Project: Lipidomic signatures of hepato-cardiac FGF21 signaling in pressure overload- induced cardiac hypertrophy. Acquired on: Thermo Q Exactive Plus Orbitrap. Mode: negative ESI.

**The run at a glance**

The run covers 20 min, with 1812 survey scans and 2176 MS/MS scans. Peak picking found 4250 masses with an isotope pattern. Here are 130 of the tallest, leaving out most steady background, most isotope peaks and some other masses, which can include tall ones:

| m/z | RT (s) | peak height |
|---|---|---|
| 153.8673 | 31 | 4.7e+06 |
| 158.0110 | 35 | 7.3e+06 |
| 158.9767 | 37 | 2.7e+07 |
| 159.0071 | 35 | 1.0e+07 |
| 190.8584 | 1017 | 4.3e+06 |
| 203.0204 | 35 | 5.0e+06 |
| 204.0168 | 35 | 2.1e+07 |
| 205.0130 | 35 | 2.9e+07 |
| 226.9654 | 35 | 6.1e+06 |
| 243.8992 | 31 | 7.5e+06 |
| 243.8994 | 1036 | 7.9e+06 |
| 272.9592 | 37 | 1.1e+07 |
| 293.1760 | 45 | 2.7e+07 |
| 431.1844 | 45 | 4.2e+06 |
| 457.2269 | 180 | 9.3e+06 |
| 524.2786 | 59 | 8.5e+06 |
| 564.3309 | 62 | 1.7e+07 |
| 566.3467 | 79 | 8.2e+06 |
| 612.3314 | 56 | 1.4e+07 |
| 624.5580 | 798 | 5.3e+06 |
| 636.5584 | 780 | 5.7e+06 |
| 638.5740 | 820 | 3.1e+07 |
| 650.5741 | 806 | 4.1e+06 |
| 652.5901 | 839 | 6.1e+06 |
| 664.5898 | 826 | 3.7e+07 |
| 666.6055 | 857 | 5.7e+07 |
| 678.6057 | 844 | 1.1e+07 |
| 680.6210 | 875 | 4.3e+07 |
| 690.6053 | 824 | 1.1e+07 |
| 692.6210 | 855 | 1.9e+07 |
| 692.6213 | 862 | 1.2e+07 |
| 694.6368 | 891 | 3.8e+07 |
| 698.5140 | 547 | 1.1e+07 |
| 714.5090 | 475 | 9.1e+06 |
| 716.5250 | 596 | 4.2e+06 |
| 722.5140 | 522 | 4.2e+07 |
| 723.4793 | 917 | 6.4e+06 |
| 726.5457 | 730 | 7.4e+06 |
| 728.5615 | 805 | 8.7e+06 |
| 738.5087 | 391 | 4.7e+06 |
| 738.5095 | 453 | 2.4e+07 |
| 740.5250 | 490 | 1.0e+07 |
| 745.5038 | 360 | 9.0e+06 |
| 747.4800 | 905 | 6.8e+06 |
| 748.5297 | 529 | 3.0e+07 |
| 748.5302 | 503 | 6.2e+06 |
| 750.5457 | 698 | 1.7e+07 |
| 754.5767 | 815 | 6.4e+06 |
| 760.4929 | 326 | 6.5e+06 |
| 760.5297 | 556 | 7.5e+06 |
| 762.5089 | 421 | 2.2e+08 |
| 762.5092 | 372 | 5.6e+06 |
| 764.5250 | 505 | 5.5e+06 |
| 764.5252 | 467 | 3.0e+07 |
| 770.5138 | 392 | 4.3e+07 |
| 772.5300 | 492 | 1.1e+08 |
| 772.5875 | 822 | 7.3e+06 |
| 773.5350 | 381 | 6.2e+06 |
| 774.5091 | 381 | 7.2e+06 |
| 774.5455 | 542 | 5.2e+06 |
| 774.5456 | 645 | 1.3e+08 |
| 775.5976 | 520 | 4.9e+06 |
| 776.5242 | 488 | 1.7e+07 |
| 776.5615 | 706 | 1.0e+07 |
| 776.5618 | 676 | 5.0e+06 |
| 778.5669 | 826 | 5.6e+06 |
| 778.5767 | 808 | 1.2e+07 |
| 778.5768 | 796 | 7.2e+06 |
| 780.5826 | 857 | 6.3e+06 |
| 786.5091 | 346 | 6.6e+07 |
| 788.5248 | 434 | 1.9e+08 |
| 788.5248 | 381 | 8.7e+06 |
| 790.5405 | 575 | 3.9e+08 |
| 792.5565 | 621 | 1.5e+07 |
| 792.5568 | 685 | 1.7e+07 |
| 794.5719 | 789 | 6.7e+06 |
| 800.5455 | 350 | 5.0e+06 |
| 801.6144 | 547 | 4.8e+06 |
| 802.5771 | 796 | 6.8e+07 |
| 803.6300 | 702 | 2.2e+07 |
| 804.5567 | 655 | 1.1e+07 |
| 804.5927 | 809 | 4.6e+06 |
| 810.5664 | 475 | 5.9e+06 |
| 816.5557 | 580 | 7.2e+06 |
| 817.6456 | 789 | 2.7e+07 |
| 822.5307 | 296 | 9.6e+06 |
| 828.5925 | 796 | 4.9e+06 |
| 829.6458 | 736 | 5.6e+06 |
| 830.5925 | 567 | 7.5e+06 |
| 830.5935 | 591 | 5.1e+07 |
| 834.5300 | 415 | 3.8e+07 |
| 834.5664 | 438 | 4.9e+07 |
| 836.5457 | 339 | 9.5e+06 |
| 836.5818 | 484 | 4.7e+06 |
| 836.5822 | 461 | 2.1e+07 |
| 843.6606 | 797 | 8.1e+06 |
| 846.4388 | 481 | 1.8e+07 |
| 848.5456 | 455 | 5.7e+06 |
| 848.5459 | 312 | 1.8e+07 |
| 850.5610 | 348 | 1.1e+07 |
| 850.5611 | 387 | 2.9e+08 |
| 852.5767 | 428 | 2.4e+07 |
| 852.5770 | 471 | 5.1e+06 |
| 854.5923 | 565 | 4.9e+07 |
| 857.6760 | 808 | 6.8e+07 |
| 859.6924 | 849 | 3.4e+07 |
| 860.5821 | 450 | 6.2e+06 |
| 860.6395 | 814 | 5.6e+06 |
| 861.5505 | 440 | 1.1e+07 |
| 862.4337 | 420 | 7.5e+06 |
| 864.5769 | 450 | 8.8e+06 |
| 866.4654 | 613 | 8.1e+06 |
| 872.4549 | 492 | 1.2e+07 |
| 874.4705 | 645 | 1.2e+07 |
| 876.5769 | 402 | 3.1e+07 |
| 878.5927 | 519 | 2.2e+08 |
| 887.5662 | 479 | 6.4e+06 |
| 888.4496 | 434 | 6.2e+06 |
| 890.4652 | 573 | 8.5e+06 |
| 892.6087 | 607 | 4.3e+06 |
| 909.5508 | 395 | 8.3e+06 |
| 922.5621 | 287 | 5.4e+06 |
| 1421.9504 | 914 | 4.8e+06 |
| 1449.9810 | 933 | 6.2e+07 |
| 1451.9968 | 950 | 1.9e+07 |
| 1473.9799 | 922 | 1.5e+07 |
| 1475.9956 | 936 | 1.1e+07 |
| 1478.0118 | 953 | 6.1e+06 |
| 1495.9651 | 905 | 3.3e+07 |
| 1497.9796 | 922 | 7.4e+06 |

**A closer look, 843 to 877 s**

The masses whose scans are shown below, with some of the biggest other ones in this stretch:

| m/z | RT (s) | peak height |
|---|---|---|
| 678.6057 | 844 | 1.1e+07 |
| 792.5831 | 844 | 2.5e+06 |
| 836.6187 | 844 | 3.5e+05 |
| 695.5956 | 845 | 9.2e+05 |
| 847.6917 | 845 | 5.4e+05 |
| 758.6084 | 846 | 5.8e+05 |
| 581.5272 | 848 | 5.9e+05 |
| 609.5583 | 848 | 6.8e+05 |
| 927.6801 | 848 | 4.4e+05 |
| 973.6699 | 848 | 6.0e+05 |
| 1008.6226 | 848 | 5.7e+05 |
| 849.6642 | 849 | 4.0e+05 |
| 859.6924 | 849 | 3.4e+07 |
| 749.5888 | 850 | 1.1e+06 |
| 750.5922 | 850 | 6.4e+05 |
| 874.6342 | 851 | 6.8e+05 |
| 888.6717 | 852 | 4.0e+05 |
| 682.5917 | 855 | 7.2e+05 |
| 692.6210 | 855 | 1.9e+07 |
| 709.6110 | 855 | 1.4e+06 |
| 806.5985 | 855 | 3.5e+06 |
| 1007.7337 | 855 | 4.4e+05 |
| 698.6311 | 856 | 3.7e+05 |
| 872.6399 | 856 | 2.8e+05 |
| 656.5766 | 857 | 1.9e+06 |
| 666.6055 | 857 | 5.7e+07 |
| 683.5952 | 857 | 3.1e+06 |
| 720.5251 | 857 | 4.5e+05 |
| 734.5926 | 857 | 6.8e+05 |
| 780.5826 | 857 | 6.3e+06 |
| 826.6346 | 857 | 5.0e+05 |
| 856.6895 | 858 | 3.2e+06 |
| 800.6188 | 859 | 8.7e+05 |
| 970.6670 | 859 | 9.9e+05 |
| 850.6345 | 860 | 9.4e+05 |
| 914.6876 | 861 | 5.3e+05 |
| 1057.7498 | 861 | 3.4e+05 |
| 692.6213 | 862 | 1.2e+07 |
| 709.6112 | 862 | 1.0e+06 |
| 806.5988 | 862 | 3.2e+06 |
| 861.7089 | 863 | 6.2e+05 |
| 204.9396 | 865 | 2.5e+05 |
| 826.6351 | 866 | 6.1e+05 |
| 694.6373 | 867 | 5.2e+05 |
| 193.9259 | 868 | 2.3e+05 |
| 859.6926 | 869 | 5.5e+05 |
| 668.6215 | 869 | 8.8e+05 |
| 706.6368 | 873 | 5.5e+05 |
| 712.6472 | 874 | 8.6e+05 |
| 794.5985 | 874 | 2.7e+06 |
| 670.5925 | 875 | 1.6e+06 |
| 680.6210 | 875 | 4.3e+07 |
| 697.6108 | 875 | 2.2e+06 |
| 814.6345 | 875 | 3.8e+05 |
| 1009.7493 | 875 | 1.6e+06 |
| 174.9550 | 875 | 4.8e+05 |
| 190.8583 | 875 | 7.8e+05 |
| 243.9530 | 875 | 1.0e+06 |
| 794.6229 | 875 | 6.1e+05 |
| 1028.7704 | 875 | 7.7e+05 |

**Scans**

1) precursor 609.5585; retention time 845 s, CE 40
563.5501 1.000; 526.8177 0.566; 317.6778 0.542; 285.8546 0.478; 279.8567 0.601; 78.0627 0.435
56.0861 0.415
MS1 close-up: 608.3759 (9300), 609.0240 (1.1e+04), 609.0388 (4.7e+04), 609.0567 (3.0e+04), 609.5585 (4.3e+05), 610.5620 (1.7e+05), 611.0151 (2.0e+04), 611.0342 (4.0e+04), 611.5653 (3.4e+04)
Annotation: Ion formula probably C37H73N2O4-. Much of the strong signal is not assigned to this ion.

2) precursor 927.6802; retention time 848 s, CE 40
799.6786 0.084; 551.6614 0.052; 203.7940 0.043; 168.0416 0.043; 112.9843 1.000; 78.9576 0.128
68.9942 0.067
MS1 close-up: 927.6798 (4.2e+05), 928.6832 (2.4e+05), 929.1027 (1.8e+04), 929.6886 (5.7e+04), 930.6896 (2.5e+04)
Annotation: The ion is C49H97N2NaO10P-. Another ion of the same compound would help confirm this.

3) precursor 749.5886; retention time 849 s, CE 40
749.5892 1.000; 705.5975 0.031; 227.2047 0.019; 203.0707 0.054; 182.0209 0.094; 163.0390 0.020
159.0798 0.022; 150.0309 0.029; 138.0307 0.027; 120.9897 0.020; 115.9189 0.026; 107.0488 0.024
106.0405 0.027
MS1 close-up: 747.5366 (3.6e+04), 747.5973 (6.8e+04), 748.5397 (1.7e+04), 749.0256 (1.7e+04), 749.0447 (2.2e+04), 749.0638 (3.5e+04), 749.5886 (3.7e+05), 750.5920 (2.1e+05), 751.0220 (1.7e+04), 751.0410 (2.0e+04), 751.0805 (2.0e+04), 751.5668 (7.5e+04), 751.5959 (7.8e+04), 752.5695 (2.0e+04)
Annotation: Ion formula probably C52H77O3-. A better scan would help confirm this.

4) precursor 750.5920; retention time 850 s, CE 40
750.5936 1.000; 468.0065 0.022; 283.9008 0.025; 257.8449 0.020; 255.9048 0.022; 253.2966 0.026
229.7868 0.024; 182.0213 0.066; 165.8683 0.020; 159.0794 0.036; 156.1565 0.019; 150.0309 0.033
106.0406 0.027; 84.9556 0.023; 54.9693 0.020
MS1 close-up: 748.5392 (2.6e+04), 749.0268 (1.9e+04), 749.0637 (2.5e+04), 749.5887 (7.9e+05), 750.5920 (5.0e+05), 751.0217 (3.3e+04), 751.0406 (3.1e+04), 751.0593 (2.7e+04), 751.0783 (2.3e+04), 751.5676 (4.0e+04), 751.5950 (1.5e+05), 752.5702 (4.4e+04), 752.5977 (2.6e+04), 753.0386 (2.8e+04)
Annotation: Ion formula probably C52H77O3-. The selected precursor is its M+1 isotope peak.

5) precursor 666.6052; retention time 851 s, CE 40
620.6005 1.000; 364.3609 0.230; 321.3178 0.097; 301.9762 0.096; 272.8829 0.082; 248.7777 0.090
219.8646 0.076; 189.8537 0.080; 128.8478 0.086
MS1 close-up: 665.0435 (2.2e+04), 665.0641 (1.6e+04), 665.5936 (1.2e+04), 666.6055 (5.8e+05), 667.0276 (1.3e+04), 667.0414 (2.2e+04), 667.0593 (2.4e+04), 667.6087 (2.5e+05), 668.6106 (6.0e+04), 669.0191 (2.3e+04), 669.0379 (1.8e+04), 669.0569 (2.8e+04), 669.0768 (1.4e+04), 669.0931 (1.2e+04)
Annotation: The ion is C41H80NO5-. A better scan would help confirm this.

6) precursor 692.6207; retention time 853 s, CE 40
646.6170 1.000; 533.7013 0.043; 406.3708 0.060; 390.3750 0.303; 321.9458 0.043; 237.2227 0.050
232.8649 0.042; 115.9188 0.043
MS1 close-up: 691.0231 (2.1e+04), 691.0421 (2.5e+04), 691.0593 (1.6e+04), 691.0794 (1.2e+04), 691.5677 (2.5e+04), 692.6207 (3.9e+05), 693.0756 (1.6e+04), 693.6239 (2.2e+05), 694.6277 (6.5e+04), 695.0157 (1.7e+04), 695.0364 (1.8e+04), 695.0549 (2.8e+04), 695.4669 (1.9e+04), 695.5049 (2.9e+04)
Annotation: The ion is C43H82NO5-. A better scan would help confirm this.

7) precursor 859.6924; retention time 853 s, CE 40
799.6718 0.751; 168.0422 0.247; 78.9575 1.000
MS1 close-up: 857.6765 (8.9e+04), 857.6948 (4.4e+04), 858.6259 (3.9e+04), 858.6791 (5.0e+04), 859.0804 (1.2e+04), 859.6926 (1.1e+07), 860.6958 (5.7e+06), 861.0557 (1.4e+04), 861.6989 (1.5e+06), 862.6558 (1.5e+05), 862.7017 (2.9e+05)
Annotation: Fragments are those of a sphingomyelin. Mass fits SM 42:1;O2, C47H95N2O6P, as [M+HCOO]-.
Fragment ions: m/z 168.0422 C4H11NO4P-

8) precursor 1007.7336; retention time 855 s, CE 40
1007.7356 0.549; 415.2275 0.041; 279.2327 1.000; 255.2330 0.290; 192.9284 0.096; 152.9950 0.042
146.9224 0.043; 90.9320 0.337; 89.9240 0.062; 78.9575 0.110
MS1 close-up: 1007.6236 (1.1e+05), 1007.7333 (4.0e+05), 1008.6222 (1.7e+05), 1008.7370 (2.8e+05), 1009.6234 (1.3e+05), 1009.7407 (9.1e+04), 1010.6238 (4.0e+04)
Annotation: Ion C58H104O11P-, likely [M-H]- of C58H105O11P; structure open.
Structure candidates for C58H105O11P [M-H]-, most likely first: CCCCCC=CCC=CCCCCCCCC(=O)OC(CO)COP(=O)(O)OCC(COC(=O)CCCCCCCCCCCCCCC)OC(=O)CCCCCCCC=CCC=CCCCCC (0.21); CCCCCC=CCC=CCCCCCCCC(=O)OCC(COP(=O)(O)OCC(CO)OC(=O)CCCCCCCCCCCCCCC)OC(=O)CCCCCCCC=CCC=CCCCCC (0.21); CCCCCC=CCC=CCCCCCCCCCC(=O)OC(COC(=O)CCCCCCCCCCCCC)COP(=O)(O)OCC(CO)OC(=O)CCCCCCCC=CCC=CCCCCC (0.04); CCCCCC=CCC=CCCCCCCCC(=O)OCC(COP(=O)(O)OCC(O)COC(=O)CCCCCCCCCCCCCCC)OC(=O)CCCCCCCC=CCC=CCCCCC (in silico) (0.03); something else (0.51)
Fragment ions: m/z 152.9950 C3H6O5P-; m/z 255.2330 C16H31O2-; m/z 279.2327 C18H31O2-; m/z 415.2275 C28H31O3-; m/z 1007.7356 precursor

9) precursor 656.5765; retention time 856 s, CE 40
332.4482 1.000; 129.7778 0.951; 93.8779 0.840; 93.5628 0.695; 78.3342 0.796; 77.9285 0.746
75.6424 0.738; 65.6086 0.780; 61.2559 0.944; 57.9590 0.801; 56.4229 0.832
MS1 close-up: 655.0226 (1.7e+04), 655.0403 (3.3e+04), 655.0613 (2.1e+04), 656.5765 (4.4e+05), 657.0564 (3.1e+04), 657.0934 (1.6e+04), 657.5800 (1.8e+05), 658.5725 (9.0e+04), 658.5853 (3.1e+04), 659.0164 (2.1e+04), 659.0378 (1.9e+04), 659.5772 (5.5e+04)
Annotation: Elutes with scan 5, and together they fit one molecule, C40H79NO3, as [M+HCOO]- there and [M+Cl]- here. So this ion is probably C40H79ClNO3-.

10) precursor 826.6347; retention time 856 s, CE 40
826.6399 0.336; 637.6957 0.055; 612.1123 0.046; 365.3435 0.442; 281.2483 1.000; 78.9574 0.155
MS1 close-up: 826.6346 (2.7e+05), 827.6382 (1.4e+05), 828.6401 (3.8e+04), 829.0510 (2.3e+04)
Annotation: [M-H]- of PE 42:2, C47H90NO8P.
Fragment ions: m/z 281.2483 C18H33O2-; m/z 826.6399 precursor

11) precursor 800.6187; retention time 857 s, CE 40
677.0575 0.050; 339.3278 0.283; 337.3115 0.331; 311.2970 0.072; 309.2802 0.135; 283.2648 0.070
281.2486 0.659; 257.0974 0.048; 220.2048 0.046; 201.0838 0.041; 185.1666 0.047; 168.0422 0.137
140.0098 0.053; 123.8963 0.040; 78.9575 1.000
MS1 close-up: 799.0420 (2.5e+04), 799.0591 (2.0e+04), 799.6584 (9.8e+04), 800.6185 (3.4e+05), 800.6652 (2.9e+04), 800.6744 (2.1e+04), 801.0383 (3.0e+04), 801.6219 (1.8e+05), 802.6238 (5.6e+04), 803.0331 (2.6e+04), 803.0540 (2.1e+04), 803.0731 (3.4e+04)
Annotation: The ion is C45H87NO8P-.

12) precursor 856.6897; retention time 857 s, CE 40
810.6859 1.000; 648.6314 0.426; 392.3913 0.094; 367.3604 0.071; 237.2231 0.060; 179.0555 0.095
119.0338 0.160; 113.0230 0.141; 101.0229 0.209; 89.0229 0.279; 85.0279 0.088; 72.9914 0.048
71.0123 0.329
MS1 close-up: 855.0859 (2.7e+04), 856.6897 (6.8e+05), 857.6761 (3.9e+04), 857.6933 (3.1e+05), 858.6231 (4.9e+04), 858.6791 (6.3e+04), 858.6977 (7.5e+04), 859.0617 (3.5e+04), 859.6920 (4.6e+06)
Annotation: The ion is C49H94NO10-.

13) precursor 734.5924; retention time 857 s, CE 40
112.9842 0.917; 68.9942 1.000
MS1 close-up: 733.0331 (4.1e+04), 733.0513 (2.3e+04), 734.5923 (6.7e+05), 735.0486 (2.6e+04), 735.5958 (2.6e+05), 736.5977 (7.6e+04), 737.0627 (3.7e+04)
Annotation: Comes out with scan 5, and together they fit one molecule, C40H79NO3, as [M+HCOO]- there and [M+HCOO+HCOONa]- here. The ion is then C42H81NNaO7-.

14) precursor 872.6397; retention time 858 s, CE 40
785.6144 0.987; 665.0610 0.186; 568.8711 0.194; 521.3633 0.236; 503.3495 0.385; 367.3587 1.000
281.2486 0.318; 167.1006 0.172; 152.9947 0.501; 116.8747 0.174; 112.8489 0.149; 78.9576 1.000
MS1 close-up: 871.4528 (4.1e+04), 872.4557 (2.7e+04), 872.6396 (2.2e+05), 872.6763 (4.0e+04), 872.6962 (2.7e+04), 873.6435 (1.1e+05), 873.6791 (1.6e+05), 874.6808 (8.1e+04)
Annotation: Comes out with scan 10, and the two masses fit one molecule, C47H90NO8P, as [M-H]- there and [M+HCOO]- here. That would make the ion C48H91NO10P-.

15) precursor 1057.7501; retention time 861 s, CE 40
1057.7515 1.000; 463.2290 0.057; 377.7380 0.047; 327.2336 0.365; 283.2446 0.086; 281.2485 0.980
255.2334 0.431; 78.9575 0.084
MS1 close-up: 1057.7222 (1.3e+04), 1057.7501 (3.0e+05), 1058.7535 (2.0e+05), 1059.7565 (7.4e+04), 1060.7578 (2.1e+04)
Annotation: Ion C62H106O11P-, likely [M-H]- of C62H107O11P; structure open. Class: Glycerophospholipids.
Structure candidates for C62H107O11P [M-H]-, most likely first: CCC=CCC=CCC=CCC=CCC=CCC=CCCC(=O)OC(COC(=O)CCCCCCCC=CCCCCCCCC)COP(=O)(O)OCC(CO)OC(=O)CCCCCCCCCCCCCCC (0.23); CCC=CCC=CCC=CCC=CCC=CCC=CCCC(=O)OC(COC(=O)CCCCCCCCCCCCCCC)COP(=O)(O)OCC(CO)OC(=O)CCCCCCCC=CCCCCCCCC (0.19); CCC=CCC=CCC=CCC=CCC=CCC=CCCC(=O)OCC(COP(=O)(O)OCC(CO)OC(=O)CCCCCCCCCCCCCCC)OC(=O)CCCCCCCC=CCCCCCCCC (0.05); something else (0.53)
Fragment ions: m/z 255.2334 C16H31O2-; m/z 281.2485 C18H33O2-; m/z 327.2336 C22H31O2-; m/z 1057.7515 precursor

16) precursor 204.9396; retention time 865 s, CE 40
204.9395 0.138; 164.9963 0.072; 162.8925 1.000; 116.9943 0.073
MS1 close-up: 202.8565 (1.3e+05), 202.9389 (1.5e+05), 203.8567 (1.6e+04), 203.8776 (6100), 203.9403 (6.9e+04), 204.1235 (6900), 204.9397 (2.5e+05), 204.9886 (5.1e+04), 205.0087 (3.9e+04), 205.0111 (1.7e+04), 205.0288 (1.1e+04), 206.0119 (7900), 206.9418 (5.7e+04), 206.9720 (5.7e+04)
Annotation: Likely inorganic or metal-containing ion.

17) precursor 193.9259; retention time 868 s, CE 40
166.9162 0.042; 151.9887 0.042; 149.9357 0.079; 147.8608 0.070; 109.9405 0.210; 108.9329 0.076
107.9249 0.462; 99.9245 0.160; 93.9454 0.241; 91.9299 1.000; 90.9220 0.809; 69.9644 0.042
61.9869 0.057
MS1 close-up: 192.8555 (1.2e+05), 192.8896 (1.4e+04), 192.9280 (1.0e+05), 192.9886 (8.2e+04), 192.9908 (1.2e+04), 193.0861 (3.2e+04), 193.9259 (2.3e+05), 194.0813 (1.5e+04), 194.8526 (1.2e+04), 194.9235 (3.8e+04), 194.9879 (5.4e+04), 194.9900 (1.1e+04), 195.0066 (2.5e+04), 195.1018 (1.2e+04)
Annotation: Likely inorganic or metal-containing ion.

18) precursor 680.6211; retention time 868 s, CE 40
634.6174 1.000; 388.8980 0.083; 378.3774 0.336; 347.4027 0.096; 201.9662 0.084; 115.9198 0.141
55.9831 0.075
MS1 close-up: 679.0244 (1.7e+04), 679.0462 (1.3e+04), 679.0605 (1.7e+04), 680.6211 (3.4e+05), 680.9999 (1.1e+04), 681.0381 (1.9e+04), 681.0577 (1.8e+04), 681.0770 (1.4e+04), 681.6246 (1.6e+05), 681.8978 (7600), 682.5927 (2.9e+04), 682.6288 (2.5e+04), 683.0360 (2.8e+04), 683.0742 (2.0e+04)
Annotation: The ion is C42H82NO5-. A better scan would help confirm this.

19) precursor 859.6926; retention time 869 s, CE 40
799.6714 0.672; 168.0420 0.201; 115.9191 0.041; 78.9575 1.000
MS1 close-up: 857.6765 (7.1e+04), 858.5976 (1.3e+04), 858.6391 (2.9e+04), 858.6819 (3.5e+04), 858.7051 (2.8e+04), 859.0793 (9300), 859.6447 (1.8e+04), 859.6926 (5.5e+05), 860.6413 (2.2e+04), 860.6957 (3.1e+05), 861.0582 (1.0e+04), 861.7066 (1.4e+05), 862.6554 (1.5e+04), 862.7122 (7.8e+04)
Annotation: Level 3: SM 42:1;O2 | C47H95N2O6P | [M+HCOO]-.
Fragment ions: m/z 168.0420 C4H11NO4P-; m/z 799.6714 C46H92N2O6P- loss of C2H4O2

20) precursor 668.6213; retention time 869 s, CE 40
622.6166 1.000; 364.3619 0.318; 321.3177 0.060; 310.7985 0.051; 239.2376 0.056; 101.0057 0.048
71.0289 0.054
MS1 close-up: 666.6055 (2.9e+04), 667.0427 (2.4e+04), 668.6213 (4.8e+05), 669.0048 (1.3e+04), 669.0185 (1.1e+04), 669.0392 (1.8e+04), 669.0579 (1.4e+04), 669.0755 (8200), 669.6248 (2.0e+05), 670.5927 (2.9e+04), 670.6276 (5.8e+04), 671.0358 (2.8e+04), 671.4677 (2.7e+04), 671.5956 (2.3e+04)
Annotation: The ion is C41H82NO5-.

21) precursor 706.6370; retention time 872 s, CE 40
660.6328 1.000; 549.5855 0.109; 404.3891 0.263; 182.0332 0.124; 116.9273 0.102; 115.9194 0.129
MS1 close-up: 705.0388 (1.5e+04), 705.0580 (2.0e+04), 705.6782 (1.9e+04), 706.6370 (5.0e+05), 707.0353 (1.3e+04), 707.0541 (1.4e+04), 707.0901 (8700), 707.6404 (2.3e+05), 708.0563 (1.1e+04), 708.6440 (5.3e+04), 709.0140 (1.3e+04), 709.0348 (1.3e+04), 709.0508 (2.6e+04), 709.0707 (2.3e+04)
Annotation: The ion is C44H84NO5-.

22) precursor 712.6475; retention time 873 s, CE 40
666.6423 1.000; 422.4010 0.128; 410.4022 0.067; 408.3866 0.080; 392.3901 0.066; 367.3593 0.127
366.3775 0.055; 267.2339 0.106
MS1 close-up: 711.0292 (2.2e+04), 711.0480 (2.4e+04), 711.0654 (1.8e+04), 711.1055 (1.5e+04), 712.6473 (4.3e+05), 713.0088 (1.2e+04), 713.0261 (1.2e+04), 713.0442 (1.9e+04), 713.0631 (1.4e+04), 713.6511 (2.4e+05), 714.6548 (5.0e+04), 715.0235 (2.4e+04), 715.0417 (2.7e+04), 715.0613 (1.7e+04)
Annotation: The ion is C43H86NO6-.

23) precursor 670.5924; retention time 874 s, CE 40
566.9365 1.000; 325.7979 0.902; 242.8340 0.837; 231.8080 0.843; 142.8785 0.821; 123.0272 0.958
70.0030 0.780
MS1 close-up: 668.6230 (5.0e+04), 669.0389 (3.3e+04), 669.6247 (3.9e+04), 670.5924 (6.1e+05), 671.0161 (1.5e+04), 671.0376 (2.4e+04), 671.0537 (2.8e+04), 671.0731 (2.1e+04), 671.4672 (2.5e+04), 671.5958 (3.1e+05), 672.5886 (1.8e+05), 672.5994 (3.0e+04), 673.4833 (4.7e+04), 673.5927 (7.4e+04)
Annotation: Elutes with scan 18, and the two masses fit one molecule, C41H81NO3, as [M+HCOO]- there and [M+Cl]- here. Going by this scan only: Likely inorganic or metal-containing ion.

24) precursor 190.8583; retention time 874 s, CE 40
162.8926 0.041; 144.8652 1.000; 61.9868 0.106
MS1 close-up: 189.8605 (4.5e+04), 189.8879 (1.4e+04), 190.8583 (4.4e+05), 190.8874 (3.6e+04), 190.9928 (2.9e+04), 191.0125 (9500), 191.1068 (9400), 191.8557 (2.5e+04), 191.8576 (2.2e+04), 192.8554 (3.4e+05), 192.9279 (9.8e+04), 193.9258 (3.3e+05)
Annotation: Likely inorganic or metal-containing ion.

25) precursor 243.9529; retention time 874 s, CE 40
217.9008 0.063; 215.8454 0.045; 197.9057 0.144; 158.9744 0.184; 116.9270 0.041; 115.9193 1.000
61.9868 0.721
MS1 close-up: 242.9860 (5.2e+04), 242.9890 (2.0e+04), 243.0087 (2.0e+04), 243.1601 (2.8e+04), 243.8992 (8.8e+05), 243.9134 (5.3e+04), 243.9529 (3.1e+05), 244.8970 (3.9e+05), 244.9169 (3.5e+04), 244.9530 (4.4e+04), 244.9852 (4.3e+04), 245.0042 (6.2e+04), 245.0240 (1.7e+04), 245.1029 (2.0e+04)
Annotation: Likely inorganic or metal-containing ion. The spectrum may be mixed.

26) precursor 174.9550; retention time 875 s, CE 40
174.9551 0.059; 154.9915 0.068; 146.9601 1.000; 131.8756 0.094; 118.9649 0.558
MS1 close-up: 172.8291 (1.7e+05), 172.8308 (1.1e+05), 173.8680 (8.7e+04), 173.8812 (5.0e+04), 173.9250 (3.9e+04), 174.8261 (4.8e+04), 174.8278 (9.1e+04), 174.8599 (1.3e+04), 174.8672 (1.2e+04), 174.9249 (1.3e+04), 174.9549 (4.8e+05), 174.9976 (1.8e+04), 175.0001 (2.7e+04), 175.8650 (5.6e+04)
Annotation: Likely inorganic or metal-containing ion.

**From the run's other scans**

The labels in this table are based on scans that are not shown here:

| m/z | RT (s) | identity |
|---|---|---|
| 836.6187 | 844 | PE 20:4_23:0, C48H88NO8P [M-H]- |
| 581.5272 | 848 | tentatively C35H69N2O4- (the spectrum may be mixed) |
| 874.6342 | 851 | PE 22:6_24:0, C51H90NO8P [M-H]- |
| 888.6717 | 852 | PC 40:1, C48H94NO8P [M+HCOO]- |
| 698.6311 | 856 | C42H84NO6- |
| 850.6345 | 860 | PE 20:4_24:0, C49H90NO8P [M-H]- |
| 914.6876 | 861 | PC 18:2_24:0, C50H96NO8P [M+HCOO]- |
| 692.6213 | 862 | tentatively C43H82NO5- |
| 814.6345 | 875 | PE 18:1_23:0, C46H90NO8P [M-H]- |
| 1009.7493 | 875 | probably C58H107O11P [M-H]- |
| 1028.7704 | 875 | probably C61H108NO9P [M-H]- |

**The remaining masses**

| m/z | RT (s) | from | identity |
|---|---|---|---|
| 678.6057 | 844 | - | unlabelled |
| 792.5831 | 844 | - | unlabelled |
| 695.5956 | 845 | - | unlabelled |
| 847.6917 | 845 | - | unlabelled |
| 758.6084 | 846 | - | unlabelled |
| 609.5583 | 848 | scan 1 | tentatively C37H73N2O4- (the spectrum may be mixed) |
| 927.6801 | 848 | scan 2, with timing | probably [M+HCOO+HCOONa]- of the molecule that gives 859.6924 (SM 42:1;O2) |
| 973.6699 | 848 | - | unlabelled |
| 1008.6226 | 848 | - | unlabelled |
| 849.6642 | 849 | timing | probably [M+Cl]- of the molecule that gives 859.6924 (SM 42:1;O2) |
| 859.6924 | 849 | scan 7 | SM 42:1;O2, C47H95N2O6P [M+HCOO]- |
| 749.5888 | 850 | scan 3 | tentatively C52H77O3- |
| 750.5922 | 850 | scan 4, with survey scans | probably an isotope peak of 749.5888 |
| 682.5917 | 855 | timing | probably [M+Cl]- of the molecule that gives 692.6210 (C42H81NO3) |
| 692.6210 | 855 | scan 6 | probably C43H82NO5-, which with 682.5917 and 709.6110 fits [M+HCOO]- of C42H81NO3 |
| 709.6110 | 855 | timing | probably [M+NO3]- of the molecule that gives 692.6210 (C42H81NO3) |
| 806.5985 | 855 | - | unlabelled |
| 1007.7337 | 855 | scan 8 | probably C58H105O11P [M-H]- |
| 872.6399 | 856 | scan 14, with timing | probably [M+HCOO]- of the molecule that gives 826.6346 (PE 42:2) |
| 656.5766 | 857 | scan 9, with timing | probably [M+Cl]- of the molecule that gives 666.6055 (C40H79NO3) |
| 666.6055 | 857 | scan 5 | probably C41H80NO5-, which with 656.5766, 683.5952 and 734.5926 fits [M+HCOO]- of C40H79NO3 |
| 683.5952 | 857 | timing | probably [M+NO3]- of the molecule that gives 666.6055 (C40H79NO3) |
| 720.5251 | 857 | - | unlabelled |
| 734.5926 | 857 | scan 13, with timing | probably [M+HCOO+HCOONa]- of the molecule that gives 666.6055 (C40H79NO3) |
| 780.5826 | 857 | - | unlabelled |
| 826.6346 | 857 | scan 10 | PE 42:2, C47H90NO8P [M-H]- |
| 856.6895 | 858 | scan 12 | probably C49H94NO10- |
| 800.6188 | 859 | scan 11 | probably C45H87NO8P- |
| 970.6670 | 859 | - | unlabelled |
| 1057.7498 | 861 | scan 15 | probably C62H107O11P [M-H]- |
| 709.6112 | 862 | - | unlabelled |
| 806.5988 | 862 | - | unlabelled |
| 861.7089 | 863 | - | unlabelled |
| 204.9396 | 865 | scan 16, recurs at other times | probably an inorganic or metal-containing ion (perhaps background, or a peak's tail) |
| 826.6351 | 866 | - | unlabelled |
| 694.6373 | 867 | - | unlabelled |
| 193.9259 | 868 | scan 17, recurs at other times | probably an inorganic or metal-containing ion (perhaps background, or a peak's tail) |
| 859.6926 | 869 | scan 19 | SM 42:1;O2, C47H95N2O6P [M+HCOO]- |
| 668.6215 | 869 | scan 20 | probably C41H82NO5- |
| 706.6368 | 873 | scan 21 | probably C44H84NO5- |
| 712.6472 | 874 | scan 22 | probably C43H86NO6- |
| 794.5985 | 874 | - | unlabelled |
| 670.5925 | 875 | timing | probably [M+Cl]- of the molecule that gives 680.6210 (C41H81NO3) |
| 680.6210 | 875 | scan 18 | probably C42H82NO5-, which with 670.5925 and 697.6108 fits [M+HCOO]- of C41H81NO3 |
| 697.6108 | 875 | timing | probably [M+NO3]- of the molecule that gives 680.6210 (C41H81NO3) |
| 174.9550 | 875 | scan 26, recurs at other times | probably an inorganic or metal-containing ion (perhaps background, or a peak's tail) |
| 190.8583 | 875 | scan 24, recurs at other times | probably an inorganic or metal-containing ion (perhaps background, or a peak's tail) |
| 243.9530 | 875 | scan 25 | probably an inorganic or metal-containing ion |
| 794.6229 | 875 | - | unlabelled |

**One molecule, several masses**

- At 849 s, 3 masses probably come from one molecule, SM 42:1;O2 (C47H95N2O6P): 859.6924 [M+HCOO]-, 849.6642 [M+Cl]- and 927.6801 [M+HCOO+HCOONa]-.
- At 855 s, 3 masses probably come from one molecule, C42H81NO3: 692.6210 [M+HCOO]-, 682.5917 [M+Cl]- and 709.6110 [M+NO3]-.
- At 857 s, 2 masses probably come from one molecule, PE 42:2 (C47H90NO8P): 826.6346 [M-H]- and 872.6399 [M+HCOO]-.
- At 857 s, 4 masses probably come from one molecule, C40H79NO3: 666.6055 [M+HCOO]-, 656.5766 [M+Cl]-, 683.5952 [M+NO3]- and 734.5926 [M+HCOO+HCOONa]-.
- At 875 s, 3 masses probably come from one molecule, C41H81NO3: 680.6210 [M+HCOO]-, 670.5925 [M+Cl]- and 697.6108 [M+NO3]-.